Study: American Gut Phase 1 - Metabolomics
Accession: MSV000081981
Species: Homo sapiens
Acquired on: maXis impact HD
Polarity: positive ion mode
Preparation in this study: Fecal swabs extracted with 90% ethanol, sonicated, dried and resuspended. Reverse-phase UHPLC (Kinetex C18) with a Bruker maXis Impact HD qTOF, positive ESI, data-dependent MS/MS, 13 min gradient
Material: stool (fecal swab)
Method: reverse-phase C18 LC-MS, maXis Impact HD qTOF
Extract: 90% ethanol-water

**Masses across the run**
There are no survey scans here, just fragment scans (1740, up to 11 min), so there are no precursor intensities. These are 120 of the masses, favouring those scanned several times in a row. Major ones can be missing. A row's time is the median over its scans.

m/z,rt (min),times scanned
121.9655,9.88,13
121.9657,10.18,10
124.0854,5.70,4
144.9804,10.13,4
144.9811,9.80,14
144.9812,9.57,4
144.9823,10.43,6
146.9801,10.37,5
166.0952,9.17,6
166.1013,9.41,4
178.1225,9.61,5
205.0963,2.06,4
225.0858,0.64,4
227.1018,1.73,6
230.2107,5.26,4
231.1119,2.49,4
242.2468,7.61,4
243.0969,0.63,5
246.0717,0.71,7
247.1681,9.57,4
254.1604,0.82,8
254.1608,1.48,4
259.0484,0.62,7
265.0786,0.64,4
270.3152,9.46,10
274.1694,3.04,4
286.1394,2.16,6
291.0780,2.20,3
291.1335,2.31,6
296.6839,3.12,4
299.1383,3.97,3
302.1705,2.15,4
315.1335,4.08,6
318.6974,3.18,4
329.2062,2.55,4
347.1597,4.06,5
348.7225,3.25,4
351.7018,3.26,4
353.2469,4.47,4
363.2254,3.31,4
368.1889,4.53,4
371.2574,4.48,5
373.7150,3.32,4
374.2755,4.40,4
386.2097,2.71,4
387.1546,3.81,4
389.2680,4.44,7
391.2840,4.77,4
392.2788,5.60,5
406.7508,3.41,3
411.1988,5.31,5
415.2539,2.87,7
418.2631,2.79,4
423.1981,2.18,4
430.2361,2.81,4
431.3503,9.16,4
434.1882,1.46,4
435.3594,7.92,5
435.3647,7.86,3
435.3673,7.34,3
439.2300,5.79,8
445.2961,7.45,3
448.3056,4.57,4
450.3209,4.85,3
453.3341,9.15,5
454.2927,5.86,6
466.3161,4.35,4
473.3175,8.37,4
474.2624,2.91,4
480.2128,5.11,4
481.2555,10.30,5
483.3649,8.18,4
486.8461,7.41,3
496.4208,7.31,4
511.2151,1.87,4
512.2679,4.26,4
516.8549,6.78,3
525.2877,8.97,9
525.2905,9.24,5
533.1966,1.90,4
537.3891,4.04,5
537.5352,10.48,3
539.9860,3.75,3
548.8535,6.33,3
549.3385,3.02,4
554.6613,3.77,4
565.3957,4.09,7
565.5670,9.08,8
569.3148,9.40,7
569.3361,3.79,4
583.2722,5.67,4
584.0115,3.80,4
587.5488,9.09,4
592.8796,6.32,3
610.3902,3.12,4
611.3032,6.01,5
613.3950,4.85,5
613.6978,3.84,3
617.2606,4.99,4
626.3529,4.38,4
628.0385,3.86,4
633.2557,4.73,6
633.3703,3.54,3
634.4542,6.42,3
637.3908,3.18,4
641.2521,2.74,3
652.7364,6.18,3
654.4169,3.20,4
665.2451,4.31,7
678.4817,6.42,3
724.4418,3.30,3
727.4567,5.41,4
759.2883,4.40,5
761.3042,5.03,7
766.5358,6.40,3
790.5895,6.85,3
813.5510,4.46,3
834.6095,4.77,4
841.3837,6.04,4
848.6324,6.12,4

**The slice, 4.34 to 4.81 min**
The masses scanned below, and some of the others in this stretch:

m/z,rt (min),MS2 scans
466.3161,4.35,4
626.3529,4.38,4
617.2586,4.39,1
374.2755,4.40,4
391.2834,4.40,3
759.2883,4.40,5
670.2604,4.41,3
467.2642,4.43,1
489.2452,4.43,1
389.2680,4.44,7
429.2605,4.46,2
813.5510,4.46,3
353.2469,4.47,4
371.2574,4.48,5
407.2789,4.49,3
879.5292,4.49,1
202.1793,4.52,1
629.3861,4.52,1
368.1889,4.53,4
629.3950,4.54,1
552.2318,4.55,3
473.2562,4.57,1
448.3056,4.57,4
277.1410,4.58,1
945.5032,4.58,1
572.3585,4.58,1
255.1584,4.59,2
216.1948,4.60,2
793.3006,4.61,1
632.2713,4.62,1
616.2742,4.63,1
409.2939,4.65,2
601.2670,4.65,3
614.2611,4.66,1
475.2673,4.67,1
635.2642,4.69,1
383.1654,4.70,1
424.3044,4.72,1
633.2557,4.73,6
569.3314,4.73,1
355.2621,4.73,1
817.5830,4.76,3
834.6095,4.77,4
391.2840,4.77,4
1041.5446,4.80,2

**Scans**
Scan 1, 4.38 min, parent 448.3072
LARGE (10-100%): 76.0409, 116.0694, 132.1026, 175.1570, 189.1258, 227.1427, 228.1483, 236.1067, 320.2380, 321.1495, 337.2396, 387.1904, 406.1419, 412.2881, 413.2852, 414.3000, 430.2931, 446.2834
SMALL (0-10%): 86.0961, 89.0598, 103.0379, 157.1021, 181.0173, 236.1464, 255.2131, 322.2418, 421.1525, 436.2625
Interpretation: The ion is C26H42NO5+. This scan alone may not settle the call.

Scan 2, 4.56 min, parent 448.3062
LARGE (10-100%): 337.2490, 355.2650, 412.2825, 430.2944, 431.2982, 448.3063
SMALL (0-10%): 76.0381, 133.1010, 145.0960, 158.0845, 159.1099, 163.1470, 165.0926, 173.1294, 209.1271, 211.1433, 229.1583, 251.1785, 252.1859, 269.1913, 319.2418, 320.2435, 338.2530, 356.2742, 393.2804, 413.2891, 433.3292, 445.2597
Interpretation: Tentatively glycocholic acid, CC(CCC(=O)NCC(=O)O)C1CCC2C3C(O)CC4CC(O)CCC4(C)C3CC(O)C12C or a related isomer (C26H43NO6, [M+H-H2O]+). This scan alone may not settle the call.
Fragment ions:
- 448.3063: C26H42NO5+ precursor
- 430.2944: C26H40NO4+ loss of H2O
- 412.2825: C26H38NO3+ loss of 2 H2O
- 337.2490: C24H33O+
- 320.2435: C16H34NO5+
- 319.2418: C24H31+
- 133.1010: C10H13+
- 76.0381: C2H6NO2+

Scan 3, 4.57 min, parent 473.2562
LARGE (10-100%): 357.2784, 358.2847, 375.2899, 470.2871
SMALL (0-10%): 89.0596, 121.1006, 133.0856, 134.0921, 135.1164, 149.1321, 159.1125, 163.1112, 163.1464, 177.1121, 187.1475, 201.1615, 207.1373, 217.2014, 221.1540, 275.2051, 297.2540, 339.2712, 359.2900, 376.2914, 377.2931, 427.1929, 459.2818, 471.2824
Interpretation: Likely Ursodeoxycholic acid 3-sulfate, CC(CCC(=O)O)C1CCC2C3C(O)CC4CC(OS(=O)(=O)O)CCC4(C)C3CCC12C or a close isomer (C24H40O7S, [M+H]+). Likely class: Steroids and steroid derivatives.
Candidates for C24H40O7S [M+H]+, with the chance of each:
- Ursodeoxycholic acid 3-sulfate, CC(CCC(=O)O)C1CCC2C3C(O)CC4CC(OS(=O)(=O)O)CCC4(C)C3CCC12C 0.17
- Chenodeoxycholic acid sulfate, CC(CCC(=O)O)C1CCC2C3C(OS(=O)(=O)O)CC4CC(O)CCC4(C)C3CCC12C 0.08
- deoxycholic acid 12-sulfate, CC(CCC(=O)O)C1CCC2C3CCC4CC(O)CCC4(C)C3CC(OS(=O)(=O)O)C12C 0.04
- something else 0.71
Fragment ions:
- 357.2784: C21H41O2S+
- 163.1112: C11H15O+
- 135.1164: C10H15+
- 121.1006: C9H13+

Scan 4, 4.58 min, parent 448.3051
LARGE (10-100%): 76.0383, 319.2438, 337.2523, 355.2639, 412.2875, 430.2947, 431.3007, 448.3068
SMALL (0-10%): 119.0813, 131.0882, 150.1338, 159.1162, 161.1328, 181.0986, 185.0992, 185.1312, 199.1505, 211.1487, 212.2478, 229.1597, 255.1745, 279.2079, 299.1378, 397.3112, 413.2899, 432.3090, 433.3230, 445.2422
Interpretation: Likely formula C26H41NO5 ([M+H]+, ion C26H42NO5+).
Fragment ions:
- 448.3068: C26H42NO5+ precursor
- 430.2947: C26H40NO4+ loss of H2O
- 337.2523: C24H33O+
- 159.1162: C12H15+
- 76.0383: C2H6NO2+

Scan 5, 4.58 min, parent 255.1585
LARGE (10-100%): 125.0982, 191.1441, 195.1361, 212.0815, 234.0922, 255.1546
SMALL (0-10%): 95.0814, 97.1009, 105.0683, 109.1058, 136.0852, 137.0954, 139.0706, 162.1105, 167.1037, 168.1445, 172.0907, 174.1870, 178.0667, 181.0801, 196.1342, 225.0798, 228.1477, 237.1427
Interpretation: Tentative composition C14H23O4+.
Fragment ions:
- 195.1361: C12H19O2+ loss of C2H4O2
- 137.0954: C9H13O+
- 97.1009: C7H13+

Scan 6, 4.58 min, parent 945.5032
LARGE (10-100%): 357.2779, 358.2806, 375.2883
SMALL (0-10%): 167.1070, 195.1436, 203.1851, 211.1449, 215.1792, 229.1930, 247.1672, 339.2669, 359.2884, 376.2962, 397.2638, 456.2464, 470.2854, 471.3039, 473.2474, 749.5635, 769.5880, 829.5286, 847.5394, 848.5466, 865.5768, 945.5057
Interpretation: Elutes with scan 3, and together they fit one molecule, C24H40O7S, as [M+H]+ there and [2M+H]+ here. So this ion is probably C48H81O14S2+.
Candidates for C24H40O7S [2M+H]+, with the chance of each:
- Ursodeoxycholic acid 3-sulfate, CC(CCC(=O)O)C1CCC2C3C(O)CC4CC(OS(=O)(=O)O)CCC4(C)C3CCC12C 0.13
- CC(CCC(=O)O)C1CCC2C3CCC4CC(OS(=O)(=O)O)CCC4(C)C3CC(O)C12C 0.12
- deoxycholic acid 12-sulfate, CC(CCC(=O)O)C1CCC2C3CCC4CC(O)CCC4(C)C3CC(OS(=O)(=O)O)C12C 0.06
- Chenodeoxycholic acid sulfate, CC(CCC(=O)O)C1CCC2C3C(OS(=O)(=O)O)CC4CC(O)CCC4(C)C3CCC12C 0.04
- something else 0.65
Fragment ions:
- 945.5057: C48H81O14S2+ precursor
- 375.2883: C24H39O3+
- 357.2779: C24H37O2+
- 339.2669: C24H35O+

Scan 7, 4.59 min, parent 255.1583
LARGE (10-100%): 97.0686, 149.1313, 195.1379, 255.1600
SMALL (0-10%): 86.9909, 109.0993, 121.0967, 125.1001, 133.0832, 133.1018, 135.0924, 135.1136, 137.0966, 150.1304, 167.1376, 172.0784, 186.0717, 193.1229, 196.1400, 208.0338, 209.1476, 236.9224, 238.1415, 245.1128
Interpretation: Tentative composition C14H23O4+.
Fragment ions:
- 255.1600: C14H23O4+ precursor
- 195.1379: C12H19O2+ loss of C2H4O2
- 149.1313: C11H17+

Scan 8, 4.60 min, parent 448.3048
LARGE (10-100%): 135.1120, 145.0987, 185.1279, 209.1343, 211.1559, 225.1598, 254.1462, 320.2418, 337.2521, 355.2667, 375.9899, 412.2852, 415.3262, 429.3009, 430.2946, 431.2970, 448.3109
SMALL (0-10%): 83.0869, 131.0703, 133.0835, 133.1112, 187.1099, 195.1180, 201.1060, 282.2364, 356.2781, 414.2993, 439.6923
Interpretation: The ion is C26H42NO5+.

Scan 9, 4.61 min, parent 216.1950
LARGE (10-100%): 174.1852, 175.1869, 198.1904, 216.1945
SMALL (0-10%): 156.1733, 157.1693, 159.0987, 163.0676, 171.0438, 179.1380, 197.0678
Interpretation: Tentative composition C12H26NO2+.

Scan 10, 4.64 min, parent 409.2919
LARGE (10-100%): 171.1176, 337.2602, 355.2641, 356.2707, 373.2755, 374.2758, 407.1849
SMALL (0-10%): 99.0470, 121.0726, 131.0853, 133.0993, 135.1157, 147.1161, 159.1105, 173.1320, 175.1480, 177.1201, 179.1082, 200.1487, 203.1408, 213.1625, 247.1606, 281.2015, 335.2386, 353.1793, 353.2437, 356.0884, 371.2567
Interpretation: Tentative composition C24H41O5+. This scan alone may not settle the call.

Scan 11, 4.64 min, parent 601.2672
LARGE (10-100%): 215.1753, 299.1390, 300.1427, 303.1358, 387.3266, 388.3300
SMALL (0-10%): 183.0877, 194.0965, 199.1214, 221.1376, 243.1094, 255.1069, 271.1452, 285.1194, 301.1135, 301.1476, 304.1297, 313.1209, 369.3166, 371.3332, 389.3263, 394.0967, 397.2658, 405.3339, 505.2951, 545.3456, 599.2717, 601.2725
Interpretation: Tentative composition C33H37N4O7+. This scan alone may not settle the call.
Fragment ions:
- 313.1209: C22H17O2+
- 303.1358: C21H19O2+
- 301.1135: C11H17N4O6+
- 299.1390: C17H19N2O3+
- 215.1753: C11H23N2O2+
- 199.1214: C13H15N2+

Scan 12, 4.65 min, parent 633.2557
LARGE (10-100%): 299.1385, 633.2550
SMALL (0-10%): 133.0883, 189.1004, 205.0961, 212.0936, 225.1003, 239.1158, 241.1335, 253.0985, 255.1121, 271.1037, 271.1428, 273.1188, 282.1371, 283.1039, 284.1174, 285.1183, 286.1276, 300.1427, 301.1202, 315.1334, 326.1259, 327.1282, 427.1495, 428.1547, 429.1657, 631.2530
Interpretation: Tentative composition C33H37N4O9+.
Fragment ions:
- 327.1282: C13H19N4O6+
- 326.1259: C21H16N3O+
- 315.1334: C17H19N2O4+
- 301.1202: C21H17O2+
- 299.1385: C17H19N2O3+
- 286.1276: C13H20NO6+
- 284.1174: C19H14N3+
- 273.1188: C10H17N4O5+
- 271.1428: C16H19N2O2+
- 255.1121: C15H15N2O2+
- 253.0985: C20H13+
- 241.1335: C15H17N2O+
- 239.1158: C15H15N2O+
- 225.1003: C14H13N2O+
- 205.0961: C11H13N2O2+
- 189.1004: C11H13N2O+

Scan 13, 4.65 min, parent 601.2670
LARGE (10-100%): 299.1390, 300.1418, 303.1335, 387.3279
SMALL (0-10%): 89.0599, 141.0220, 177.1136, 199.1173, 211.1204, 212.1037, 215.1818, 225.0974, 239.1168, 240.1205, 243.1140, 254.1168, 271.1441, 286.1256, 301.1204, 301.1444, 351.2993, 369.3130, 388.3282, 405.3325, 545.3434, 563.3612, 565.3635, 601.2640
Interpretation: Tentative composition C33H37N4O7+. This scan alone may not settle the call.
Fragment ions:
- 601.2640: C33H37N4O7+ precursor
- 303.1335: C16H19N2O4+
- 301.1204: C21H17O2+
- 299.1390: C17H19N2O3+
- 271.1441: C16H19N2O2+

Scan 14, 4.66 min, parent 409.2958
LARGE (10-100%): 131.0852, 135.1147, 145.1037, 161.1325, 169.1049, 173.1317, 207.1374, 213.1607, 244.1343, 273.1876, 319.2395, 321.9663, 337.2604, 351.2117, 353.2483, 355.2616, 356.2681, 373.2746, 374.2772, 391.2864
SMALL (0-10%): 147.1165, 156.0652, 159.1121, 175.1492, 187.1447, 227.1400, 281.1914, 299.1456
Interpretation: The ion is C24H41O5+.

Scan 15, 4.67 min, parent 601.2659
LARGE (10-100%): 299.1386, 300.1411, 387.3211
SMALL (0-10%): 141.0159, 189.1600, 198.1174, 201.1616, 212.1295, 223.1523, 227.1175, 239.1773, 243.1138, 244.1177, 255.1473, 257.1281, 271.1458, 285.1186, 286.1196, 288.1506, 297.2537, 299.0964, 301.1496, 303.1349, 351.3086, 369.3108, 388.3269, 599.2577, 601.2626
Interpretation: Tentative composition C33H37N4O7+. This scan alone may not settle the call.
Fragment ions:
- 301.1496: C12H21N4O5+
- 299.1386: C17H19N2O3+
- 285.1186: C11H17N4O5+
- 257.1281: C15H17N2O2+
- 223.1523: C10H23O5+
- 201.1616: C15H21+

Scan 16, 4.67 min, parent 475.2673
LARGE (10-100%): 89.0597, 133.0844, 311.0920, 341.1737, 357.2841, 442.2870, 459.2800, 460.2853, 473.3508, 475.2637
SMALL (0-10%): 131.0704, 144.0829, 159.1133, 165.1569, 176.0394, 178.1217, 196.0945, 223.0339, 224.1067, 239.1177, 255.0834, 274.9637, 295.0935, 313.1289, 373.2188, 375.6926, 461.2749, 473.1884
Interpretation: Fragments with one fitting formula: 131.0704 C6H11O3+, 89.0597 C4H9O2+.

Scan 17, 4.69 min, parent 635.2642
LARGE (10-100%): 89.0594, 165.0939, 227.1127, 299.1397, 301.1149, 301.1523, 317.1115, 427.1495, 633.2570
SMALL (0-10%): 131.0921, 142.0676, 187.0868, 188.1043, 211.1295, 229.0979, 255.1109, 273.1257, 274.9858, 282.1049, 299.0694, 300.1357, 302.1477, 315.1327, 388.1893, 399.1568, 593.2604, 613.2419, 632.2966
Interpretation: Fragments with one fitting formula: 89.0594 C4H9O2+.

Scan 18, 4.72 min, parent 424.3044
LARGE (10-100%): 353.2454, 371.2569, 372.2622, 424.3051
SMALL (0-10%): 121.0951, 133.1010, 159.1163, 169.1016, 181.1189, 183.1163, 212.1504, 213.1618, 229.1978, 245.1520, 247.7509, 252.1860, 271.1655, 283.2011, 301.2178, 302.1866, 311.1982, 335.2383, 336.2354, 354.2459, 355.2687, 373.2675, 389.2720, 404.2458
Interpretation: Likely 3-Dehydrocholic acid, CC(CCC(=O)O)C1CCC2C3C(O)CC4CC(=O)CCC4(C)C3CC(O)C12C or a close isomer (C24H38O5, [M+NH4]+).
Candidates for C24H38O5 [M+NH4]+, with the chance of each:
- 3-Dehydrocholic acid, CC(CCC(=O)O)C1CCC2C3C(O)CC4CC(=O)CCC4(C)C3CC(O)C12C 0.37
- something else 0.63
Fragment ions:
- 424.3051: C24H42NO5+ precursor
- 371.2569: C24H35O3+ loss of 2 H2O + NH3
- 353.2454: C24H33O2+
- 183.1163: C14H15+
- 159.1163: C12H15+
- 133.1010: C10H13+

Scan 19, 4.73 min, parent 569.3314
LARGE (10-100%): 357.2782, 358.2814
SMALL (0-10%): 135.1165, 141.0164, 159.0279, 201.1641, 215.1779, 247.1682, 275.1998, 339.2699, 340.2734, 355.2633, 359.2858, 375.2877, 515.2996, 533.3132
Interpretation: Likely formula C30H48O10 ([M+H]+, ion C30H49O10+). Likely class: Steroids and steroid derivatives.
Candidates for C30H48O10 [M+H]+, with the chance of each:
- CC(CCC(=O)O)C1CCC2C3C(O)CC4CC(OC5OC(C(=O)O)C(O)C(O)C5O)CCC4(C)C3CCC12C 0.04
- chenodeoxycholoyl-24-O-(beta-glucuronate), CC(CCC(=O)OC1OC(C(=O)O)C(O)C(O)C1O)C1CCC2C3C(O)CC4CC(O)CCC4(C)C3CCC12C 0.03
- hyodeoxycholate 6-O-(beta-glucuronate), CC(CCC(=O)O)C1CCC2C3CC(OC4OC(C(=O)O)C(O)C(O)C4O)C4CC(O)CCC4(C)C3CCC12C 0.03
- something else 0.90
Fragment ions:
- 375.2877: C24H39O3+
- 357.2782: C24H37O2+

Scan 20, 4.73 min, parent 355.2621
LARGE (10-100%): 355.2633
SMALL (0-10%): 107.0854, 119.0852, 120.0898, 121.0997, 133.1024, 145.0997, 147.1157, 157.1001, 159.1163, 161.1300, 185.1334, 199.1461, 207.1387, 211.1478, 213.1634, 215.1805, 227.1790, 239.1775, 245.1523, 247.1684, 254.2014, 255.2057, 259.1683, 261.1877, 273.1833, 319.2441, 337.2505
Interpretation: The ion is C24H35O2+. Likely class: Steroids and steroid derivatives.
Fragment ions:
- 355.2633: C24H35O2+ precursor
- 337.2505: C24H33O+ loss of H2O
- 273.1833: C18H25O2+ loss of C6H10
- 259.1683: C17H23O2+ loss of C7H12
- 254.2014: C19H26+•
- 247.1684: C16H23O2+
- 245.1523: C16H21O2+
- 239.1775: C18H23+
- 227.1790: C17H23+
- 213.1634: C16H21+
- 211.1478: C16H19+
- 199.1461: C15H19+
- 159.1163: C12H15+
- 157.1001: C12H13+
- 147.1157: C11H15+
- 145.0997: C11H13+
- 121.0997: C9H13+
- 119.0852: C9H11+
- 107.0854: C8H11+

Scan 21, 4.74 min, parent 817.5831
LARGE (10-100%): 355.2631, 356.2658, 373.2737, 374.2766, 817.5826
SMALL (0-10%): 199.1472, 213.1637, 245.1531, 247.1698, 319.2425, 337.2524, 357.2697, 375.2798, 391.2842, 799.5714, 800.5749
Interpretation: The ion is C48H81O10+. Likely class: Steroids and steroid derivatives.
Fragment ions:
- 817.5826: C48H81O10+ precursor
- 799.5714: C48H79O9+ loss of H2O
- 391.2842: C24H39O4+
- 373.2737: C24H37O3+
- 355.2631: C24H35O2+
- 213.1637: C16H21+

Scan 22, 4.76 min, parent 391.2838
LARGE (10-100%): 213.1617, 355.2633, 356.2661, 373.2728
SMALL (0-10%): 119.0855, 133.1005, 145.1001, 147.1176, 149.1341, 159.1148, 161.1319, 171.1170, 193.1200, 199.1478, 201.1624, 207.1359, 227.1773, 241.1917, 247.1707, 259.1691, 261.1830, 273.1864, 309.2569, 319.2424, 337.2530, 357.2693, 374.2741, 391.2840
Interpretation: Likely cholic acid, CC(CCC(=O)O)C1CCC2C3C(O)CC4CC(O)CCC4(C)C3CC(O)C12C or a close isomer (C24H40O5, [M+H-H2O]+).
Candidates, with the chance of each:
- cholic acid, CC(CCC(=O)O)C1CCC2C3C(O)CC4CC(O)CCC4(C)C3CC(O)C12C as [M+H-H2O]+ 0.37
- CC(CCC(=O)O)C1CCC2C3CCC4CC(O)CCC4(C)C34OC4CC12C as [M+H]+ 0.04
- 3beta-Hydroxy-11-oxo-5beta-cholan-24-oic Acid, CC(CCC(=O)O)C1CCC2C3CCC4CC(O)CCC4(C)C3C(=O)CC12C as [M+H]+ 0.04
- CC(CCC(=O)O)C1CCC2C3C(O)CC4CC(O)CCC4(C)C3C(O)CC12C as [M+H-H2O]+ 0.04
- 3alpha,12alpha,15alpha-Trihydroxy-5beta-cholan-24-oic Acid, CC(CCC(=O)O)C1CC(O)C2C3CCC4CC(O)CCC4(C)C3CC(O)C12C as [M+H-H2O]+ 0.04
- something else 0.47
Fragment ions:
- 391.2840: C24H39O4+ precursor
- 373.2728: C24H37O3+ loss of H2O
- 355.2633: C24H35O2+ loss of 2 H2O
- 337.2530: C24H33O+ loss of 3 H2O
- 213.1617: C16H21+
- 161.1319: C12H17+
- 133.1005: C10H13+

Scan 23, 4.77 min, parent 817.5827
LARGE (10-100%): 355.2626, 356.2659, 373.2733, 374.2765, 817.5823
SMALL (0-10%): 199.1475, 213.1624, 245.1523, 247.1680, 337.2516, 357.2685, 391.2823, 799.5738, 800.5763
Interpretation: Appears at about the same time as scan 22, and together they fit one molecule, C24H40O5, as [M+H-H2O]+ there and [2M+H]+ here. The ion is then C48H81O10+.
Fragment ions:
- 817.5823: C48H81O10+ precursor
- 391.2823: C24H39O4+
- 373.2733: C24H37O3+
- 355.2626: C24H35O2+
- 337.2516: C24H33O+
- 245.1523: C16H21O2+

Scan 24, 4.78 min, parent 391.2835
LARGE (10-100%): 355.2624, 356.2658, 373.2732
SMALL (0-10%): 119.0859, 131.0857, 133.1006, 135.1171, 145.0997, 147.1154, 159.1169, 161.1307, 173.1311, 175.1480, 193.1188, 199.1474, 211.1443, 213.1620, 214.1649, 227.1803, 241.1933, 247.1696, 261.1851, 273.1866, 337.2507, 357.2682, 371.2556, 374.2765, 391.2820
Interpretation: The ion is C24H39O4+. Likely class: Steroids and steroid derivatives.
Fragment ions:
- 391.2820: C24H39O4+ precursor
- 373.2732: C24H37O3+ loss of H2O
- 355.2624: C24H35O2+ loss of 2 H2O
- 337.2507: C24H33O+ loss of 3 H2O
- 213.1620: C16H21+
- 199.1474: C15H19+
- 161.1307: C12H17+
- 145.0997: C11H13+

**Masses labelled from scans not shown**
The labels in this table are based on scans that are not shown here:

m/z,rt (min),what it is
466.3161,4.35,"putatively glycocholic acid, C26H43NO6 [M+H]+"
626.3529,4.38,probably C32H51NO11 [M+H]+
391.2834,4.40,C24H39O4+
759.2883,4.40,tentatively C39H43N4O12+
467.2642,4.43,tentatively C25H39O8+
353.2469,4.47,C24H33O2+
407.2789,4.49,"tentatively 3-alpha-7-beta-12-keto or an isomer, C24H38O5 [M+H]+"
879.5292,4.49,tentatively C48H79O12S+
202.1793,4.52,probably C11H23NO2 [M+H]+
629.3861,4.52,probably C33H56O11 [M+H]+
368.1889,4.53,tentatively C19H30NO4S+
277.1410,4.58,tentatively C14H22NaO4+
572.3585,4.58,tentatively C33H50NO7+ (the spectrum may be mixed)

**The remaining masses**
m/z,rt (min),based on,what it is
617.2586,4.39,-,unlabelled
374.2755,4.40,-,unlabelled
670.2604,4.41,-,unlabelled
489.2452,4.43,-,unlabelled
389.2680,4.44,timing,probably [M+H-H2O]+ of the molecule that gives 407.2789 (tentatively 3-alpha-7-beta-12-keto or an isomer)
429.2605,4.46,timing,probably [M+Na]+ of the molecule that gives 407.2789 (tentatively 3-alpha-7-beta-12-keto or an isomer)
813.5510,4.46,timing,probably [2M+H]+ of the molecule that gives 407.2789 (tentatively 3-alpha-7-beta-12-keto or an isomer)
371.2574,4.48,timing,probably [M+H-2H2O]+ of the molecule that gives 407.2789 (tentatively 3-alpha-7-beta-12-keto or an isomer)
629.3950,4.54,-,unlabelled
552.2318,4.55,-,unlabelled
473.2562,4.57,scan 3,"likely Ursodeoxycholic acid 3-sulfate or an isomer, C24H40O7S [M+H]+"
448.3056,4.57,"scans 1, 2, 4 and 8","tentatively glycocholic acid or an isomer, C26H43NO6 [M+H-H2O]+"
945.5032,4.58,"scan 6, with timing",probably [2M+H]+ of the molecule that gives 473.2562 (likely Ursodeoxycholic acid 3-sulfate or an isomer)
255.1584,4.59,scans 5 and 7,tentatively C14H23O4+
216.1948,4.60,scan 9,tentatively C12H26NO2+
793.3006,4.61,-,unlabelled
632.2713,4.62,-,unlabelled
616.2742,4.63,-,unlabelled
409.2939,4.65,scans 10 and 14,tentatively C24H41O5+
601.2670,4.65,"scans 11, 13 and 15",tentatively C33H37N4O7+
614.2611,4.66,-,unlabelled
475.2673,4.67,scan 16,unlabelled
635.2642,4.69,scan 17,unlabelled
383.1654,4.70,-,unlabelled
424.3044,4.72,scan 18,"likely 3-Dehydrocholic acid or an isomer, C24H38O5 [M+NH4]+"
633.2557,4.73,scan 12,tentatively C33H37N4O9+
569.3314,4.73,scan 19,probably C30H48O10 [M+H]+
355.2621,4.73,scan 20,C24H35O2+
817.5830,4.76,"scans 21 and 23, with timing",probably [2M+H]+ of the molecule that gives 391.2840 (likely cholic acid or an isomer)
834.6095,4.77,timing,probably [2M+NH4]+ of the molecule that gives 391.2840 (likely cholic acid or an isomer)
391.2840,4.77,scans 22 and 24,"likely cholic acid or an isomer, C24H40O5 [M+H-H2O]+"
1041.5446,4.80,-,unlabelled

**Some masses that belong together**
- At 4.49 min, 5 masses probably come from one molecule, tentatively 3-alpha-7-beta-12-keto or an isomer (C24H38O5): 407.2789 [M+H]+, 429.2605 [M+Na]+, 389.2680 [M+H-H2O]+, 371.2574 [M+H-2H2O]+ and 813.5510 [2M+H]+.
- At 4.57 min, 2 masses probably come from one molecule, likely Ursodeoxycholic acid 3-sulfate or an isomer (C24H40O7S): 473.2562 [M+H]+ and 945.5032 [2M+H]+.
- At 4.77 min, 3 masses probably come from one molecule, likely cholic acid or an isomer (C24H40O5): 391.2840 [M+H-H2O]+, 817.5830 [2M+H]+ and 834.6095 [2M+NH4]+.